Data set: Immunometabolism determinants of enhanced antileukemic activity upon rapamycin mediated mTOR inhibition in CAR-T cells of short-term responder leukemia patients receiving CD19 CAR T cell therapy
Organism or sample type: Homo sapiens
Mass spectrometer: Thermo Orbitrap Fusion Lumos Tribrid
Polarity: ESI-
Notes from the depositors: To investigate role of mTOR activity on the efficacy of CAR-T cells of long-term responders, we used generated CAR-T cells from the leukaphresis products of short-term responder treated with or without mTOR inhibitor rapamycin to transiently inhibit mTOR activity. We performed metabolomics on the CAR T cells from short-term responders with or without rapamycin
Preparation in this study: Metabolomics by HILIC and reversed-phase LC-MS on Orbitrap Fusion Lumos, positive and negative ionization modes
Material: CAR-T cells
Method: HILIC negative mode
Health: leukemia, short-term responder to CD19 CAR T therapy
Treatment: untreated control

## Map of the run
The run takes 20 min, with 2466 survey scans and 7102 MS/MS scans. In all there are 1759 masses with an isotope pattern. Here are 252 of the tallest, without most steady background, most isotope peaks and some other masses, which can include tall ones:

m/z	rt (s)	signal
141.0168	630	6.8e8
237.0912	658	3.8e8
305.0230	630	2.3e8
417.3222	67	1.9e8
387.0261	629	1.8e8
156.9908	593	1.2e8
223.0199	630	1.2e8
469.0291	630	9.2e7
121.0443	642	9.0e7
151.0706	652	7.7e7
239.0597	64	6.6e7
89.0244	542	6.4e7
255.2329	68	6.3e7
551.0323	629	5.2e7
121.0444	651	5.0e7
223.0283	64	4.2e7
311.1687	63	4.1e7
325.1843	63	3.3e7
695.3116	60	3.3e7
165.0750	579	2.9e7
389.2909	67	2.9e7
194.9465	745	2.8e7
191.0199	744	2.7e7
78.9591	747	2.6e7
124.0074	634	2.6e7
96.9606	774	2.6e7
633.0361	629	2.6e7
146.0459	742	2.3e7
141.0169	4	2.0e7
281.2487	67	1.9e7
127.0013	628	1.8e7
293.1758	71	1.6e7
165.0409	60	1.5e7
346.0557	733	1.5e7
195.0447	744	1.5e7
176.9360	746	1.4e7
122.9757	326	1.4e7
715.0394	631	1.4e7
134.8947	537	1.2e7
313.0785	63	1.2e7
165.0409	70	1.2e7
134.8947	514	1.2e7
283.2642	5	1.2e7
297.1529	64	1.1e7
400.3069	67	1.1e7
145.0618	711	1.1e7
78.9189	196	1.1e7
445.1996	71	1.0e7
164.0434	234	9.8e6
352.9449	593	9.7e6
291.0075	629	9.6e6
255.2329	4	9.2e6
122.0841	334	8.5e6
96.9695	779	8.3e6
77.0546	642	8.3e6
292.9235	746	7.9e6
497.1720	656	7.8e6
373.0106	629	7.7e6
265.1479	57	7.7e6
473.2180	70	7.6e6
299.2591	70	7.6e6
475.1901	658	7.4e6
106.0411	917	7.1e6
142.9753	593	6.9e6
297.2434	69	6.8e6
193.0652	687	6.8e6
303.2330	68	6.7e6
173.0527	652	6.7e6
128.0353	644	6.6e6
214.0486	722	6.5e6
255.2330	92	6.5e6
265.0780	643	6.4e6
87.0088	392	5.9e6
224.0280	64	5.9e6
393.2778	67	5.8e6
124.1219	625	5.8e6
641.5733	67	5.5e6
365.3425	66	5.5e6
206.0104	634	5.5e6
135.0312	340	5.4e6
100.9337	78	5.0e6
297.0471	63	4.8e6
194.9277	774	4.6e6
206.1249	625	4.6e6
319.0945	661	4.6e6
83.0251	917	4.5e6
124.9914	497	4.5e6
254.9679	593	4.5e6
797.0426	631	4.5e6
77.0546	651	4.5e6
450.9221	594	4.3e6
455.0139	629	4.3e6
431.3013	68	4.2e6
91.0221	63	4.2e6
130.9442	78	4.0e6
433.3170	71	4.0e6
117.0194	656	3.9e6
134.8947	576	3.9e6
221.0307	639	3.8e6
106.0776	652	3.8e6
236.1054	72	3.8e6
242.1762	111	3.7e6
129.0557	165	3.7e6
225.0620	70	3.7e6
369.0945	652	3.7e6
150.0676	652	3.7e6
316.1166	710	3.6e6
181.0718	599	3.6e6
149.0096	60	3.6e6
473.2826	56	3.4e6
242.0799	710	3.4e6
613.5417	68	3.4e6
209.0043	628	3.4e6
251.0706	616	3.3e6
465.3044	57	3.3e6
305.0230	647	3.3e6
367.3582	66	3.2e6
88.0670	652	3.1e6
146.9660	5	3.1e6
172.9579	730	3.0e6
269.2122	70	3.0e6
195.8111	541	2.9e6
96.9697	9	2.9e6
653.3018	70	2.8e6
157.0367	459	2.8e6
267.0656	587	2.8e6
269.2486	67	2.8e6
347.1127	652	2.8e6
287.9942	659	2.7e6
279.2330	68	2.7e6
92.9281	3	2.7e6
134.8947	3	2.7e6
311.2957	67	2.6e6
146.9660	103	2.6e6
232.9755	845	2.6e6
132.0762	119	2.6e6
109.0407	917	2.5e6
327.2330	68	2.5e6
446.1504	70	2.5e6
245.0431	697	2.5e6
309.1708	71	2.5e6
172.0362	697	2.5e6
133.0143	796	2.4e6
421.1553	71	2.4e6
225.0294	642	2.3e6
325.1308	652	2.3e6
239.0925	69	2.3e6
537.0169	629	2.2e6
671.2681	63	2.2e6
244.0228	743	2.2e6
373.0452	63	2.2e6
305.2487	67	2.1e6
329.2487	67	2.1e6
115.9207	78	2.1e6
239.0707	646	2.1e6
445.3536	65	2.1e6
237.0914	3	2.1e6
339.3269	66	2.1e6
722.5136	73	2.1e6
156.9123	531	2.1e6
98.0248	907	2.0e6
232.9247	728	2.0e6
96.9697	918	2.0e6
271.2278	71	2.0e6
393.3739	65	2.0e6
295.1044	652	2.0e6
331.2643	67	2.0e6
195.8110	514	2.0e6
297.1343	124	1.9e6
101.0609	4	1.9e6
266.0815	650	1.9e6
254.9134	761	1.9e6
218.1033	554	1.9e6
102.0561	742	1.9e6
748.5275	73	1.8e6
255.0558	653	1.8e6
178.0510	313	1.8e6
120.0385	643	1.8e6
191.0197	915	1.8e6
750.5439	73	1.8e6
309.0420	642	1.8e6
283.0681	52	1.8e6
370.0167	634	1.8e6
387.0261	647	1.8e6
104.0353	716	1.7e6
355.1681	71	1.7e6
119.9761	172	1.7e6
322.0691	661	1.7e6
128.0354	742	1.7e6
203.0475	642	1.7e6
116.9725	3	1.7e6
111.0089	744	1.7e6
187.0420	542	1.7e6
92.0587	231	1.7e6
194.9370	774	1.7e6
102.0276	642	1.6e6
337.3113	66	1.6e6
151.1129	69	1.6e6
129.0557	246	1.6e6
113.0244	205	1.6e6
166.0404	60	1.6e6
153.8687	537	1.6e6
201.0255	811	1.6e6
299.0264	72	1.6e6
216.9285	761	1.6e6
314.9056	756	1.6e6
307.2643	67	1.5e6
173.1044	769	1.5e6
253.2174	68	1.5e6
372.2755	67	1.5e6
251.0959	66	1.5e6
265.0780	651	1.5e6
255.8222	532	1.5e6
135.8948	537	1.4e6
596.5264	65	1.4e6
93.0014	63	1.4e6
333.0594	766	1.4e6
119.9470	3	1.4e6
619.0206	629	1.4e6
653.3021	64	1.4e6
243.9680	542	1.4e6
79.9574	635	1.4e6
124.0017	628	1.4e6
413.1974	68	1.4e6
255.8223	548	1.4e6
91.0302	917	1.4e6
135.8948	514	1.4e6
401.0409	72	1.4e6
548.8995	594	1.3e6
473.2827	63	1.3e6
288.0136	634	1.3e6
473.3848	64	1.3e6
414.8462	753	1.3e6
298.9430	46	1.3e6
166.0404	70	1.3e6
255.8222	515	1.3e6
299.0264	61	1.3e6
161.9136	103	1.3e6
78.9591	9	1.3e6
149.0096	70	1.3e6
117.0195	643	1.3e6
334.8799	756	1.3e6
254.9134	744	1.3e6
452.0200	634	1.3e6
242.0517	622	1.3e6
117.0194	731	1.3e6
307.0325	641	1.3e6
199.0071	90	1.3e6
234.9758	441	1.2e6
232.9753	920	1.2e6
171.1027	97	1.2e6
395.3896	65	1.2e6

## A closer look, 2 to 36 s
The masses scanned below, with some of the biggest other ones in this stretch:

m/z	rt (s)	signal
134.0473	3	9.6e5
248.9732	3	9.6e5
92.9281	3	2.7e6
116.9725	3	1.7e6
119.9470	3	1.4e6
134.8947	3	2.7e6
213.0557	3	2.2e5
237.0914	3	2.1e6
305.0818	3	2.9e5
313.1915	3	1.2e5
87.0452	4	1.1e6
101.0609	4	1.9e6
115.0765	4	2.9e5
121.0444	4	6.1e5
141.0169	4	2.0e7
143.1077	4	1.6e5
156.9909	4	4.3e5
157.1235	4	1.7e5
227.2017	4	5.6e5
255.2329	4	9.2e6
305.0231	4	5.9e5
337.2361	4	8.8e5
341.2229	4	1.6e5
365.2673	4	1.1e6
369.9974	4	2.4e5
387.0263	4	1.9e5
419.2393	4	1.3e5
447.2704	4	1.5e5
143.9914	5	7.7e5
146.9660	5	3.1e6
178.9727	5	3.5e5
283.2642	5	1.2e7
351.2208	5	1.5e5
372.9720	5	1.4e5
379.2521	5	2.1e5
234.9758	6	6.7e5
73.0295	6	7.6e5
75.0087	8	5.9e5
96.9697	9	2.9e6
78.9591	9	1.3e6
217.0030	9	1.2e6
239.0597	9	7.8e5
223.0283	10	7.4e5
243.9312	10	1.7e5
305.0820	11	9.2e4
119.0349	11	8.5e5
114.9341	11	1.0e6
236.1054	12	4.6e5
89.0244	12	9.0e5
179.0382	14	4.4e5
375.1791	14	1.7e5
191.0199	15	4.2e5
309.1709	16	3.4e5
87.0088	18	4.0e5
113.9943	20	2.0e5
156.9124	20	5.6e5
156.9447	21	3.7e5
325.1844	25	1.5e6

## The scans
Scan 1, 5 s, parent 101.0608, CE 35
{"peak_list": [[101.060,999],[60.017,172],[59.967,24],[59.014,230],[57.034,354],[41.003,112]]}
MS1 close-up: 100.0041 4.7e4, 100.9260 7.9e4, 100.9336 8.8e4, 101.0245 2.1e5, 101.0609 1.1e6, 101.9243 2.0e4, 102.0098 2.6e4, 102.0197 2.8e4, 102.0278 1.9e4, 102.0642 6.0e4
Ion C5H9O2-, likely [M-H]- of C5H10O2; structure open.
Possible structures for C5H10O2 [M-H]- (probability):
  25% Pivalic acid, CC(C)(C)C(=O)O
  9% 2-methylbutanoate, CCC(C)C(=O)O
  6% isovalerate, CC(C)CC(=O)O
  4% Propyl acetate, CCCOC(C)=O
  56% none of these

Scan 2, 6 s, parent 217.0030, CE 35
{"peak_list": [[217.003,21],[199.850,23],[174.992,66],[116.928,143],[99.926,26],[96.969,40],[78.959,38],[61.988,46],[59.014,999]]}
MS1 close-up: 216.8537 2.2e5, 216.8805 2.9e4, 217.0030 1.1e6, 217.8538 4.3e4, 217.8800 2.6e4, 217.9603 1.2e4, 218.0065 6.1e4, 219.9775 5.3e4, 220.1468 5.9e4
Small ions: 59.014 C2H3O2-. Formula candidates: C4H11O6P2-, score 0.16. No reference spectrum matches.

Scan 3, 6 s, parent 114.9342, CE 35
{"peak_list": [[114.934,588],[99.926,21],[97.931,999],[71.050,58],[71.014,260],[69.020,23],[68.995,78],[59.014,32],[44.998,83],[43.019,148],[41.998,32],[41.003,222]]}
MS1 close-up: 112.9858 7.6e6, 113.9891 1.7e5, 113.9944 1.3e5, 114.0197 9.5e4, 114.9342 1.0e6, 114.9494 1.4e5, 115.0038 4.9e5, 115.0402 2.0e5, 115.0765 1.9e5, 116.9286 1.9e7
No formula scored well. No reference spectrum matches. The spectrum may be mixed.

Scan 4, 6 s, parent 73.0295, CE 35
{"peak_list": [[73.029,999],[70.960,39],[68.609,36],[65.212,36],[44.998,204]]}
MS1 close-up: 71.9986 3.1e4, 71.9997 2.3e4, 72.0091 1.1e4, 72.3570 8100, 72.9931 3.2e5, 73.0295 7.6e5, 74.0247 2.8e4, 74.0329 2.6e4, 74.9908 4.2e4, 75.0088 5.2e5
Losses from the precursor: C2H4 to 44.998. Composition C3H5O2-; not identified further. A better scan would help confirm this.
Possible structures for C3H6O2 [M-H]- (probability):
  29% propionate, CCC(=O)O
  71% none of these

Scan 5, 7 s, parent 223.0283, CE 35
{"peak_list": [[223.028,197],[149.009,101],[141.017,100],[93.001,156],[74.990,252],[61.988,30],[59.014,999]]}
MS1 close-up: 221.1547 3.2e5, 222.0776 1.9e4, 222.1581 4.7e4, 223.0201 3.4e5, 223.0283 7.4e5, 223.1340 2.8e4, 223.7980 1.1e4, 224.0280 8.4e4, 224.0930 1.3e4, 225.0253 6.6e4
Fragments: 93.001 C2H5O2S-, 74.990 C2H3OS-, 59.014 C2H3O2-. The ion is best explained as C7H11O6S-.

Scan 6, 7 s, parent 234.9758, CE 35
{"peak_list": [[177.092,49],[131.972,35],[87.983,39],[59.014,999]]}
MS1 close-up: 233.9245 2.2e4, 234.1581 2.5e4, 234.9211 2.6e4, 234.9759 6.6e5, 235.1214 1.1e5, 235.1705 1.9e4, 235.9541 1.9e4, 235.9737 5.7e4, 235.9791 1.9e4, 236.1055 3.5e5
Small ions: 59.014 C2H3O2-. Formula candidates: C6H4ClN2O6-, score 0.25. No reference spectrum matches.

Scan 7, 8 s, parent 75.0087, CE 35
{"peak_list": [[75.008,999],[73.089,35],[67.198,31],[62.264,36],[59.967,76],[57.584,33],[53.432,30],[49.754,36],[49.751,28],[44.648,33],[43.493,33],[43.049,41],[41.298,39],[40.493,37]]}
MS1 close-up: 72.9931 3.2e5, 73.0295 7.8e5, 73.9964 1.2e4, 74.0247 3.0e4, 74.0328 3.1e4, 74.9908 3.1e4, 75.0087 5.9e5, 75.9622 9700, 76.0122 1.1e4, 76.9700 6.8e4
Composition C2H3O3-; not identified further.

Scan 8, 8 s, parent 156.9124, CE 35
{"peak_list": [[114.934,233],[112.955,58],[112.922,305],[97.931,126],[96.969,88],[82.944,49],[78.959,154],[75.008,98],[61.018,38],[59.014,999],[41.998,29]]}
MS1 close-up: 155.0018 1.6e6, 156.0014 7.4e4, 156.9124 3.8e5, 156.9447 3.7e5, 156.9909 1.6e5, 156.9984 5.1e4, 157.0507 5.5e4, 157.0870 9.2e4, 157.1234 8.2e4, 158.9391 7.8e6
Losses from the precursor: CO2 to 112.922. No formula scored well. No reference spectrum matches. The spectrum may be mixed.

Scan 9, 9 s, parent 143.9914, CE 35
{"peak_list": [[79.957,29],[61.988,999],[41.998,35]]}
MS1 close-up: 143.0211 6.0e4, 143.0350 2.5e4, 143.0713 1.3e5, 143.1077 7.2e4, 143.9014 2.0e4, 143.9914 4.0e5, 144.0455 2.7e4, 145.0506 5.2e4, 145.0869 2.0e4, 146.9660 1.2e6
Probably not a sample metabolite as such: salt cluster ion, C2H3NO5Na-.

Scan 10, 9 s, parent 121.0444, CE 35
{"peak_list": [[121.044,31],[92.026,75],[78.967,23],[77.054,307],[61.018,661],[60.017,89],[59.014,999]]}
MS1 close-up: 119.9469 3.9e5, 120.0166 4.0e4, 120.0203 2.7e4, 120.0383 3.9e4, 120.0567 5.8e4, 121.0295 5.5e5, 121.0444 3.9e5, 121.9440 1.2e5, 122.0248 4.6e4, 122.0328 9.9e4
Losses from the precursor: CO2 to 77.054. No formula scored well. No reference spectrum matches. The spectrum may be mixed.

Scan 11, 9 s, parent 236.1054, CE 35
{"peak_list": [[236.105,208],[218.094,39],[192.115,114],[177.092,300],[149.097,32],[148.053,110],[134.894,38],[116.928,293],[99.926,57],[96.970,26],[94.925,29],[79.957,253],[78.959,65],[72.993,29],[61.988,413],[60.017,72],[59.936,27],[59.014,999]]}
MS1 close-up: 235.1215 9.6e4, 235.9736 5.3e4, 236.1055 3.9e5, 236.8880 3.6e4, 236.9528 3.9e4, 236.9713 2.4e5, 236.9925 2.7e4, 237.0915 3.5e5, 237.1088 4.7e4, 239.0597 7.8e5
Losses from the precursor: CO2 to 192.115. Small ions: 59.014 C2H3O2-. Formula candidates: C9H19NO4P-, score 0.12. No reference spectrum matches.

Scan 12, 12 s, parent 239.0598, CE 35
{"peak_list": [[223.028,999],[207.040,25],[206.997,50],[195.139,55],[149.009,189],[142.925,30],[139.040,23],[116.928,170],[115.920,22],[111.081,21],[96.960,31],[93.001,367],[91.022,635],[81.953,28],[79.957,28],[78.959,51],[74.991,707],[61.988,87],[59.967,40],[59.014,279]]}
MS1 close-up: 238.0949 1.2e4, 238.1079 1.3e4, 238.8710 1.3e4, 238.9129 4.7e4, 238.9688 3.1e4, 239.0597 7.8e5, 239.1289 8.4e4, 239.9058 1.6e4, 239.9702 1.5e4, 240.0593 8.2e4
Losses from the precursor: C6H10O4 to 93.001. Small ions: 59.014 C2H3O2-. Formula candidates: C8H15O6S-, score 0.79. Top candidate: [M-H]- of C8H16O6S. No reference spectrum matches.

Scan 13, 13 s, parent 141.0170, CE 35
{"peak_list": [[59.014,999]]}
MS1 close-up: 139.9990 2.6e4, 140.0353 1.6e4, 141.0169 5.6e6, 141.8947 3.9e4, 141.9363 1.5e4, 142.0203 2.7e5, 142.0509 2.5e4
Probably not a sample metabolite as such: salt cluster ion, C4H6O4Na-. A better scan would help confirm this.

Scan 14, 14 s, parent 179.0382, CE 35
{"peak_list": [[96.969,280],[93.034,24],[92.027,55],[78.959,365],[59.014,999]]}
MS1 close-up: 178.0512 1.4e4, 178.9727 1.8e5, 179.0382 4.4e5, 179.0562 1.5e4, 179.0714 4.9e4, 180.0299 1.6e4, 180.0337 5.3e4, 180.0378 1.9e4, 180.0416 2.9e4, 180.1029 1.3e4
Best ion formula, uncertain: C6H11O4S-.

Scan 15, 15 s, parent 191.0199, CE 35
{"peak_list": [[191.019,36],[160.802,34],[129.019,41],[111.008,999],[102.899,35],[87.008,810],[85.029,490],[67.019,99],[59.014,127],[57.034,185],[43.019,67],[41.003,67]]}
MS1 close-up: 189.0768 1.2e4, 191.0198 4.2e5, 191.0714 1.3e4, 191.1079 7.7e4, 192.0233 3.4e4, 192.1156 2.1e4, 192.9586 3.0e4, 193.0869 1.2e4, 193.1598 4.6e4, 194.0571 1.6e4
Marker ions: 59.014 acetate or sugar cross-ring ion. Putatively Citric acid (C6H8O7, [M-H]-): OC(=O)CC(O)(CC(=O)O)C(=O)O

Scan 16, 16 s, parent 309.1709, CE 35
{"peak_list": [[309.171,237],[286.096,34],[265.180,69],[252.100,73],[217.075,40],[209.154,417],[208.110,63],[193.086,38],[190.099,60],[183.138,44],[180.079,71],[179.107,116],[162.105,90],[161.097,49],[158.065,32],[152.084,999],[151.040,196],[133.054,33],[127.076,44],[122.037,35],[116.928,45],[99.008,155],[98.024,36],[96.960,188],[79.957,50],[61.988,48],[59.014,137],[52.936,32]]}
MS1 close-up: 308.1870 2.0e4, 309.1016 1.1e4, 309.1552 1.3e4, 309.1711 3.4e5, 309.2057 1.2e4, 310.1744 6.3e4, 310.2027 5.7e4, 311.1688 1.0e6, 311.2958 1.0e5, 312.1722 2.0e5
Fragment formulas: 209.154 C13H21O2-, 151.040 C8H7O3-, 99.008 C4H3O3-, 59.014 C2H3O2-. Ion C17H25O5-, likely [M-H]- of C17H26O5; structure open.

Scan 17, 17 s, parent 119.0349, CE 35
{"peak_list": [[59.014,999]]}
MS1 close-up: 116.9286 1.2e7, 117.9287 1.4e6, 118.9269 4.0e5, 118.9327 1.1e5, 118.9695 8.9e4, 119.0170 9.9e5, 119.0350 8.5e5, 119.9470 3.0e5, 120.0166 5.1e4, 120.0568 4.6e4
Losses from the precursor: C2H4O2 to 59.014. Composition C4H7O4-; not identified further. This ion alone may not settle the call. The spectrum may be mixed.

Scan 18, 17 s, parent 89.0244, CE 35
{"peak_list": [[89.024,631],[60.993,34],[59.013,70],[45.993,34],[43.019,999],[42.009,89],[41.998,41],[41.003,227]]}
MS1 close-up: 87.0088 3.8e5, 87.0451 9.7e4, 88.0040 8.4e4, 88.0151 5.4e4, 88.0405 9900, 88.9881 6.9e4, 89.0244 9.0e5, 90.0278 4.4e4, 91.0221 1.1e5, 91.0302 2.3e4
Assigned ions: 59.013 C2H3O2-, 43.019 C2H3O-, 41.003 C2HO-. Composition C3H5O3-; not identified further.

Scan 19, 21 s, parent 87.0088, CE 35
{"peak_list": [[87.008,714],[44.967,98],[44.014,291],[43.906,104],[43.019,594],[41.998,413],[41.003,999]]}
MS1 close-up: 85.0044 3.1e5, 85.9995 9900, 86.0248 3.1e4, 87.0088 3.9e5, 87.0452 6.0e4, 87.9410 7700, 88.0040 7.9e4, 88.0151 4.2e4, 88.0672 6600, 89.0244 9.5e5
Composition C3H3O3-; not identified further.

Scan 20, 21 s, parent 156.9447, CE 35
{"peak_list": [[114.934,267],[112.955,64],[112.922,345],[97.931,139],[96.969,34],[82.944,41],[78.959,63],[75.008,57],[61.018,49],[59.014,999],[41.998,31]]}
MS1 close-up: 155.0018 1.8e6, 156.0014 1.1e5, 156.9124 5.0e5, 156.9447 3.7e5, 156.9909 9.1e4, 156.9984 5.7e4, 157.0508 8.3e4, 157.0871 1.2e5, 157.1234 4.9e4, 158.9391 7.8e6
Probably not a sample metabolite as such: nickel adduct ion, NiC5H2NNa-. The spectrum may be mixed.

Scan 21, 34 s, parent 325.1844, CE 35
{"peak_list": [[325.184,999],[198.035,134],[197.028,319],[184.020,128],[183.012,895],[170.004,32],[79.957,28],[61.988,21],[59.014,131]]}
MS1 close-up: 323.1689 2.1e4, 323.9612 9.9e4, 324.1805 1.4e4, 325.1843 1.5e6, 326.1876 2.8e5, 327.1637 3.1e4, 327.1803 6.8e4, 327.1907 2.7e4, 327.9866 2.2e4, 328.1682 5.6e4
Tentatively 4-dodecan-6-ylbenzenesulfonic acid, CCCCCCC(CCCCC)c1ccc(S(=O)(=O)O)cc1 or a related isomer (C18H30O3S, [M-H]-).

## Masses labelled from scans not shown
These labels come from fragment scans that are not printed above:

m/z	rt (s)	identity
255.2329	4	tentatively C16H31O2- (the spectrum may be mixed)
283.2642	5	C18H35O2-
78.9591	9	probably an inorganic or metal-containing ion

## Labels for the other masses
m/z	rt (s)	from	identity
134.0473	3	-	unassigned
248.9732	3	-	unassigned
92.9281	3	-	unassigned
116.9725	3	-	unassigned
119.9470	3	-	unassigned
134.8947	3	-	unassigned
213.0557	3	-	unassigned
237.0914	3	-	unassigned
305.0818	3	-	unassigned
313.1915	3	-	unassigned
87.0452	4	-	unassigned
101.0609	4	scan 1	probably C5H10O2 [M-H]-
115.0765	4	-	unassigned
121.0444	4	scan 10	unassigned
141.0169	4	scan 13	probably a salt cluster ion
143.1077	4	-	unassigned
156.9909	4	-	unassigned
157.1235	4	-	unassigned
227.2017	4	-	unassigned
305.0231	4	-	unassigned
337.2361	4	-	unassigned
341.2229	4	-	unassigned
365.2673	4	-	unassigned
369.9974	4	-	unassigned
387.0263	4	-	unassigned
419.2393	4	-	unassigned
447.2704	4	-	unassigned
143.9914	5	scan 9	probably a salt cluster ion
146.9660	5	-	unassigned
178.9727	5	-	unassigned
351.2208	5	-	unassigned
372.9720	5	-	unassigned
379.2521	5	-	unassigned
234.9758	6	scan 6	unassigned
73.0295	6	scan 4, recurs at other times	probably C3H5O2- (perhaps background, or a peak's tail)
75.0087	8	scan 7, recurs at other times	probably C2H3O3- (perhaps background, or a peak's tail)
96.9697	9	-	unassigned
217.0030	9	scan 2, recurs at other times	unassigned (perhaps background, or a peak's tail)
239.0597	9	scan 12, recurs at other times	unassigned (perhaps background, or a peak's tail)
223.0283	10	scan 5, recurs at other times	C7H11O6S- (perhaps background, or a peak's tail)
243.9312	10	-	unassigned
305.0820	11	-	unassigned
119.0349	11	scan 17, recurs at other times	probably C4H7O4- (the spectrum may be mixed) (perhaps background, or a peak's tail)
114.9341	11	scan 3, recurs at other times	unassigned (perhaps background, or a peak's tail)
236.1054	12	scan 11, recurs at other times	unassigned (perhaps background, or a peak's tail)
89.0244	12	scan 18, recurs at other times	C3H5O3- (perhaps background, or a peak's tail)
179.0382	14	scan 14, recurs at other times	tentatively C6H11O4S- (perhaps background, or a peak's tail)
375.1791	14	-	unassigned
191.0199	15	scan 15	putatively Citric acid, C6H8O7 [M-H]-
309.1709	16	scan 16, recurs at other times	probably C17H26O5 [M-H]- (perhaps background, or a peak's tail)
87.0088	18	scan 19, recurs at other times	C3H3O3- (perhaps background, or a peak's tail)
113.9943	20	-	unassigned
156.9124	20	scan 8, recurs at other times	unassigned (perhaps background, or a peak's tail)
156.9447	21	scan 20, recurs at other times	probably a nickel adduct ion (perhaps background, or a peak's tail)
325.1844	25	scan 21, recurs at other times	tentatively 4-dodecan-6-ylbenzenesulfonic acid or an isomer, C18H30O3S [M-H]-, usually a lab contaminant (perhaps background, or a peak's tail)